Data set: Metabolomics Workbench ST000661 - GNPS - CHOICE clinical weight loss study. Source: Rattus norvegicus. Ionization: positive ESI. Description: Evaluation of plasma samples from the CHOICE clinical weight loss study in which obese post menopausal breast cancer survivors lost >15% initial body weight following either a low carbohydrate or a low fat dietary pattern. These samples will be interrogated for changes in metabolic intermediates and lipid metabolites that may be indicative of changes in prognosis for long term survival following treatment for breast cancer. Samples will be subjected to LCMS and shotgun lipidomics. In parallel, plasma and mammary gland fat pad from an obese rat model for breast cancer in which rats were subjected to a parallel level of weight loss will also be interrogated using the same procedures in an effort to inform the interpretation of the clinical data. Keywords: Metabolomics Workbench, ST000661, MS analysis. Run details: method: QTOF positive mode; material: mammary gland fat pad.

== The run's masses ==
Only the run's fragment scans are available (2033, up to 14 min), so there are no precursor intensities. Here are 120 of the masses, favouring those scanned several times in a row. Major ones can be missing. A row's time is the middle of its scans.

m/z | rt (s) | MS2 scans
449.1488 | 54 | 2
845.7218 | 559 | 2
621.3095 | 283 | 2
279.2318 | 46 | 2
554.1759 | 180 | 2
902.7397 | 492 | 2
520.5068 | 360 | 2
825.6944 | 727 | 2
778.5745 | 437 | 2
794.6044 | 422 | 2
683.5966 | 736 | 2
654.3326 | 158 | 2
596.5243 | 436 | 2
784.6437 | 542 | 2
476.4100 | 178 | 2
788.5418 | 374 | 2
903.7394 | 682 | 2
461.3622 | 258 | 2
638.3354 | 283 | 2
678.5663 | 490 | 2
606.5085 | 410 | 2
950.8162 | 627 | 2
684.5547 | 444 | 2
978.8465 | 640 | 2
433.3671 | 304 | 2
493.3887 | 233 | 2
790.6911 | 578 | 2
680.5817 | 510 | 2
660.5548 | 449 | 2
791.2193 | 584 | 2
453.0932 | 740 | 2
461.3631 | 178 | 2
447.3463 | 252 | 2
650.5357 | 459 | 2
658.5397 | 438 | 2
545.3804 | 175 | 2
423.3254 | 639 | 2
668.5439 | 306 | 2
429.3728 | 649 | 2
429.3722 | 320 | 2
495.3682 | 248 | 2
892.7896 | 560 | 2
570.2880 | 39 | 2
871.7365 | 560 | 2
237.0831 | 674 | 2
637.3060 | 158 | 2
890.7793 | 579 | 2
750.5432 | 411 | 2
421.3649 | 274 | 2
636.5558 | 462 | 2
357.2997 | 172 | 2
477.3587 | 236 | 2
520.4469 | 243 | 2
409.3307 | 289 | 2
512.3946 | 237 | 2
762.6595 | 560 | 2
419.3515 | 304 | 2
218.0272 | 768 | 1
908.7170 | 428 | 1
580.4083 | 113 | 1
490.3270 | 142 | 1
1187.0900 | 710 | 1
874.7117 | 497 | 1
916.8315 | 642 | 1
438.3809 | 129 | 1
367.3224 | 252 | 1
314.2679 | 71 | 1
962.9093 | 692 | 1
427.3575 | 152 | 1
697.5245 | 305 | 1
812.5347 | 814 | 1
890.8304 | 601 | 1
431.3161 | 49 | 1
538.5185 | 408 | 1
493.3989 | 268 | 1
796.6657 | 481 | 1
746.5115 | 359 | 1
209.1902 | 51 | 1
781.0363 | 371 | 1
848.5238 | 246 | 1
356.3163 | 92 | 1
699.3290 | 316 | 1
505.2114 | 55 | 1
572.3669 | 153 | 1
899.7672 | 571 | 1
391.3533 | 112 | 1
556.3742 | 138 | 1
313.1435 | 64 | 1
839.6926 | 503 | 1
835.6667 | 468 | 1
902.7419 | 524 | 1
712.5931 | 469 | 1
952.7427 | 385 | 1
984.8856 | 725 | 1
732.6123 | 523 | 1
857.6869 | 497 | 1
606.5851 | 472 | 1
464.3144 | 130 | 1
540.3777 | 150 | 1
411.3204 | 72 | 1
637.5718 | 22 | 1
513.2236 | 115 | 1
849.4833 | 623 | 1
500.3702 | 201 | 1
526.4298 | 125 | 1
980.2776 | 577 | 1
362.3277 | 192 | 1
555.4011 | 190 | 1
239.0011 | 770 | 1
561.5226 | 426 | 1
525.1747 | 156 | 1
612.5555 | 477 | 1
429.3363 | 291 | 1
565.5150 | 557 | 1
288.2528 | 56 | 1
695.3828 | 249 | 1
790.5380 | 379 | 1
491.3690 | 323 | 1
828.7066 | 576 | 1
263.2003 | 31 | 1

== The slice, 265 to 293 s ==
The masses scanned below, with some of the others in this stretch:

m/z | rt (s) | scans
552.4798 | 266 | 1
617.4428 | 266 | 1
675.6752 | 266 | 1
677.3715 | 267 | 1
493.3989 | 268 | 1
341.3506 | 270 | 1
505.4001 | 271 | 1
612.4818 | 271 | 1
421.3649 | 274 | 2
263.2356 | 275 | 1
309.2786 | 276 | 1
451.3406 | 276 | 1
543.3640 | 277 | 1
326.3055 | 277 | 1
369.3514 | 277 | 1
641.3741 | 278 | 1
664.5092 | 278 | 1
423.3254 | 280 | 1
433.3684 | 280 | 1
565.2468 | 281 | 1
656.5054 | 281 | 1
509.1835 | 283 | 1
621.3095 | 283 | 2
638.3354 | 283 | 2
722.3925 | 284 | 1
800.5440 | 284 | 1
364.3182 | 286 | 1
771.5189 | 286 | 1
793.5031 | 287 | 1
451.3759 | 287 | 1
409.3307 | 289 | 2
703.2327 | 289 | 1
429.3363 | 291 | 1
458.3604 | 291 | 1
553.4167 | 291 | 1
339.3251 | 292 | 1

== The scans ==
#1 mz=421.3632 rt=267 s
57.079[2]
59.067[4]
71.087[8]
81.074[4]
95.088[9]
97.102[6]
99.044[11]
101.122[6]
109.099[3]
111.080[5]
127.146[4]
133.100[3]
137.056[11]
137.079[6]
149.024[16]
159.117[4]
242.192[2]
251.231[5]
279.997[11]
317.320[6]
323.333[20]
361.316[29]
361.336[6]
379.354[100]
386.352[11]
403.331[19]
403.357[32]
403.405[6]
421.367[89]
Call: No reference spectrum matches. No formula scored well. Neutral losses: C2H2O to 379.354. Low-mass fragments fit 97.102 C7H13+.

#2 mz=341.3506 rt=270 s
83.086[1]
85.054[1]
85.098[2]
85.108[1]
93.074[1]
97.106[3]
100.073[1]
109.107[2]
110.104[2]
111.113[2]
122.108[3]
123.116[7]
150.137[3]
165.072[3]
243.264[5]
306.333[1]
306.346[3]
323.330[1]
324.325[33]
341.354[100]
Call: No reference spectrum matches. Tentative formulas, best first: C21H45N2O+ 0.47. Neutral losses: NH3 to 324.325.

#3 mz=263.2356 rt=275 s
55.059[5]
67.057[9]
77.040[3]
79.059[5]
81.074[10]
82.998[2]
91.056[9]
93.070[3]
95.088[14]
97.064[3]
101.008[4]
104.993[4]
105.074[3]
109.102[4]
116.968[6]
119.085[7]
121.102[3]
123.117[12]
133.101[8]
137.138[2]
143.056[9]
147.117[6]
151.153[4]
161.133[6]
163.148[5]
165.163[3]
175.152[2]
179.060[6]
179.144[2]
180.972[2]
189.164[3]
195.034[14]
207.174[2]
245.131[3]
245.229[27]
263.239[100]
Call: Composition C18H31O+; not identified further.

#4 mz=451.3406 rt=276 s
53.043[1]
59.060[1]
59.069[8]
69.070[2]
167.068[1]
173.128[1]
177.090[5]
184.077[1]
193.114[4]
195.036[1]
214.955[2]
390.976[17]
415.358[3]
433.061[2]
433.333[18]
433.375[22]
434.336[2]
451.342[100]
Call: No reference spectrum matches. No formula scored well. Neutral losses: H2O to 433.333. Low-mass fragments fit 69.070 C5H9+, 59.060 C2H7N2+.

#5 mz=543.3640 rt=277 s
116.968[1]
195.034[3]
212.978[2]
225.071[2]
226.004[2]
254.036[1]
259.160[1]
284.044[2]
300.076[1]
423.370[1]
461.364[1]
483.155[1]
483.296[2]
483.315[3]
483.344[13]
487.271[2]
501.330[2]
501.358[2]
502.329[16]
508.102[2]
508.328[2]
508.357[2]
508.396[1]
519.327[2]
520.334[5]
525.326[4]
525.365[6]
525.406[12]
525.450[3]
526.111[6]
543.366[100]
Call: Best ion formula, uncertain: C31H52NaO6+.

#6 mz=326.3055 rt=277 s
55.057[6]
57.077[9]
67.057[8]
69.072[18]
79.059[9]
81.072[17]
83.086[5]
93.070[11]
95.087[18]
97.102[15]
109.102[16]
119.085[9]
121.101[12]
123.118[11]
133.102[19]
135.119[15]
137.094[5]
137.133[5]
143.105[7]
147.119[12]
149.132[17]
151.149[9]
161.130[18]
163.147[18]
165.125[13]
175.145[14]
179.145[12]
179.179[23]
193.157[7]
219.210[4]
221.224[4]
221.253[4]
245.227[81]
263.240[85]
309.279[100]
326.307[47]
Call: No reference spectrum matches. No formula scored well. Low-mass fragments fit 151.149 C11H19+, 137.133 C10H17+, 109.102 C8H13+, 97.102 C7H13+, 93.070 C7H9+, 83.086 C6H11+.

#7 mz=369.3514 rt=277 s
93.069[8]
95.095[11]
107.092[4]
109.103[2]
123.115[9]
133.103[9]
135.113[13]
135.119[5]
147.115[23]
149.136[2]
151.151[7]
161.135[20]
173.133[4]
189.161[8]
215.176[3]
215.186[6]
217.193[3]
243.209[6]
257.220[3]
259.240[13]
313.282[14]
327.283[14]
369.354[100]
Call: Best ion formula, uncertain: C27H45+.

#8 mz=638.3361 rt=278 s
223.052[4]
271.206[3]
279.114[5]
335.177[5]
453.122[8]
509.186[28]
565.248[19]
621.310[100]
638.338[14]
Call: Best ion formula, uncertain: C33H54NO7P2+. (p = 0.59).
Structure candidates for C33H50O7P2 [M+NH4]+, most likely first: CC(C)(C)c1ccc(OP2OCC3(CO2)COP(=O)(Oc2ccc(C(C)(C)C)cc2C(C)(C)C)OC3)c(C(C)(C)C)c1: 39%; something else: 61%
Peak assignments: 638.338 precursor; 621.310 C33H51O7P2+ (loss of NH3); 565.248 C29H43O7P2+ (loss of C4H11N); 509.186 C25H35O7P2+; 453.122 C21H27O7P2+; 223.052 C11H12O3P+

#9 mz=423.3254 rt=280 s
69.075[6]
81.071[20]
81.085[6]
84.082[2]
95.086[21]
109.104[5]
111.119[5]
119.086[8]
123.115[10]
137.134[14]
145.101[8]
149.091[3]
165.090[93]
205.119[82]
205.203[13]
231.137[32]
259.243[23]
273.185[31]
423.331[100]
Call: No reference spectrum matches. No formula scored well. Low-mass fragments fit 145.101 C11H13+, 119.086 C9H11+, 95.086 C7H11+, 81.071 C6H9+.

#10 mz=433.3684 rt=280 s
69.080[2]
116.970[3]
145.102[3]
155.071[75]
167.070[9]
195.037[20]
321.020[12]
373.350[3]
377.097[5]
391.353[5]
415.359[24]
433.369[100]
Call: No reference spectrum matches. Tentative formulas, best first: C28H49O3+ 0.92. Under C28H49O3+: assigned product ions: 415.359 C28H47O2+, 167.070 C9H11O3+, 155.071 C8H11O3+, 145.102 C11H13+. Neutral losses: H2O to 415.359.

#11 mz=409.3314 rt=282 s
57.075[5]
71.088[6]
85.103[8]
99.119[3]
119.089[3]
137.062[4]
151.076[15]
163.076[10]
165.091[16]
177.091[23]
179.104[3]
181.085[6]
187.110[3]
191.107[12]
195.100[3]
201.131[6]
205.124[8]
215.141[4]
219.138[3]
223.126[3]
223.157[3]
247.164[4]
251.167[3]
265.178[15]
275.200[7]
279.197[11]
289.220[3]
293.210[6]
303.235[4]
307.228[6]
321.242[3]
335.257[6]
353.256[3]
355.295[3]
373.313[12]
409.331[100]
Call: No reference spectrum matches. Tentative formulas, best first: C25H45O4+ 0.74. The first would be C25H44O4 as [M+H]+. Under C25H45O4+: assigned product ions: 373.313 C25H41O2+, 321.242 C20H33O3+, 307.228 C19H31O3+, 293.210 C18H29O3+, 279.197 C17H27O3+, 219.138 C14H19O2+, 205.124 C13H17O2+, 191.107 C12H15O2+, 177.091 C11H13O2+, 165.091 C10H13O2+, 163.076 C10H11O2+, 151.076 C9H11O2+. Neutral losses: 2 H2O to 373.313.

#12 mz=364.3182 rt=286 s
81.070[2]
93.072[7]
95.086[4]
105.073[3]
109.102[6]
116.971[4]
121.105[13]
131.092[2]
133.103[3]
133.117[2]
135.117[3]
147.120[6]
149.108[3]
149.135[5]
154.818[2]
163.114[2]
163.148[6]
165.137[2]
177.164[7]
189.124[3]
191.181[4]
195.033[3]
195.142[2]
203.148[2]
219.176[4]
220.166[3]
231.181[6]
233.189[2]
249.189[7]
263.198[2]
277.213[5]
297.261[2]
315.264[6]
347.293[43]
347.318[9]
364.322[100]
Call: Best ion formula, uncertain: C23H42NO2+. This scan alone may not settle the call. (p = 0.58).
Peak assignments: 364.322 precursor; 347.318 C23H41NO+•; 347.293 C23H39O2+ (loss of NH3); 219.176 C15H23O+; 177.164 C13H21+; 163.148 C12H19+; 135.117 C10H15+; 109.102 C8H13+; 95.086 C7H11+; 81.070 C6H9+

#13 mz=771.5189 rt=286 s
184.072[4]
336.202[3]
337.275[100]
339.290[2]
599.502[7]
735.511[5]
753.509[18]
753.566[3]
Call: C42H76O10P+; most likely C42H75O10P as [M+H]+. No structure assigned. (p = 0.77).
Peak assignments: 753.509 C42H74O9P+ (loss of H2O); 599.502 C39H67O4+; 337.275 C21H37O3+

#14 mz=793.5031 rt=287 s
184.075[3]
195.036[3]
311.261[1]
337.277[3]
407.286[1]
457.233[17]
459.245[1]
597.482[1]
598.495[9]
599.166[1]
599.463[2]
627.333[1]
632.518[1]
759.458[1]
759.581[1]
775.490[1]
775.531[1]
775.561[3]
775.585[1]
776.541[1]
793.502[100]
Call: Comes out with scan 13, and together they fit one molecule, C42H75O10P, as [M+H]+ there and [M+Na]+ here. That would make the ion C42H75NaO10P+.
Peak assignments: 793.502 precursor; 775.490 C42H73NaO9P+ (loss of H2O); 457.233 C21H39NaO7P+; 337.277 C21H37O3+; 311.261 C19H35O3+

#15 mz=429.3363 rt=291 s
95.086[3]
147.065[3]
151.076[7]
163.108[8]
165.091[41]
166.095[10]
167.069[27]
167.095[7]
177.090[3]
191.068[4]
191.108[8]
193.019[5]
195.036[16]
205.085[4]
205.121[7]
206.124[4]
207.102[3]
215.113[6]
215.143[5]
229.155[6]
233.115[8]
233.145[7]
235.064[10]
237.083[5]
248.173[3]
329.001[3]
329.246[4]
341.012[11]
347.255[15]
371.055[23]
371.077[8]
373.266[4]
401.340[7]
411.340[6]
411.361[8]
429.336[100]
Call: Best ion formula, uncertain: C28H45O3+.

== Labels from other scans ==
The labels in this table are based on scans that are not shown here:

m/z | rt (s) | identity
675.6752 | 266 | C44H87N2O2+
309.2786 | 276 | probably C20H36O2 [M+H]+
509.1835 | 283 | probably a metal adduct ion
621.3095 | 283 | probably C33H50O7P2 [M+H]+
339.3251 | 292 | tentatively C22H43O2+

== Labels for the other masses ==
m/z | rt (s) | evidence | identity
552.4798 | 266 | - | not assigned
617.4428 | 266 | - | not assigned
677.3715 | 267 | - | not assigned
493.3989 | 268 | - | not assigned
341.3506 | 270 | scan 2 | not assigned
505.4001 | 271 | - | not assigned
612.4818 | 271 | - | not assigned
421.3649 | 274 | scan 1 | not assigned
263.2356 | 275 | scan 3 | probably C18H31O+
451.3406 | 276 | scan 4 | not assigned
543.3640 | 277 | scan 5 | tentatively C31H52NaO6+
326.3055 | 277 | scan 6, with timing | probably [M+NH4]+ of the molecule that gives 309.2786 (C20H36O2)
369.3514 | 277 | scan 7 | tentatively C27H45+
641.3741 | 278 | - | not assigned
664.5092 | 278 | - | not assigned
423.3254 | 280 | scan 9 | not assigned
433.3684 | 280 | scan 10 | not assigned
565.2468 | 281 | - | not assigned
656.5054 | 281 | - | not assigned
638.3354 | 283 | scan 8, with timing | probably [M+NH4]+ of the molecule that gives 621.3095 (C33H50O7P2)
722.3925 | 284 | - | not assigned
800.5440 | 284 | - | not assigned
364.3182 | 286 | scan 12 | tentatively C23H42NO2+
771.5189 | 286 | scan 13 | probably C42H75O10P [M+H]+
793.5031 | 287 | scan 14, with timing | probably [M+Na]+ of the molecule that gives 771.5189 (C42H75O10P)
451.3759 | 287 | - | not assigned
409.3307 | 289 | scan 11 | not assigned
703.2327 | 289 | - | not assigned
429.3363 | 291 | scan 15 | tentatively C28H45O3+
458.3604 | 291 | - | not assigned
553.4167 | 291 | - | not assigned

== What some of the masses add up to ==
- At 276 s, 2 masses probably come from one molecule, C20H36O2: 309.2786 [M+H]+ and 326.3055 [M+NH4]+.
- At 283 s, 2 masses probably come from one molecule, C33H50O7P2: 621.3095 [M+H]+ and 638.3354 [M+NH4]+.
- At 286 s, 2 masses probably come from one molecule, C42H75O10P: 771.5189 [M+H]+ and 793.5031 [M+Na]+.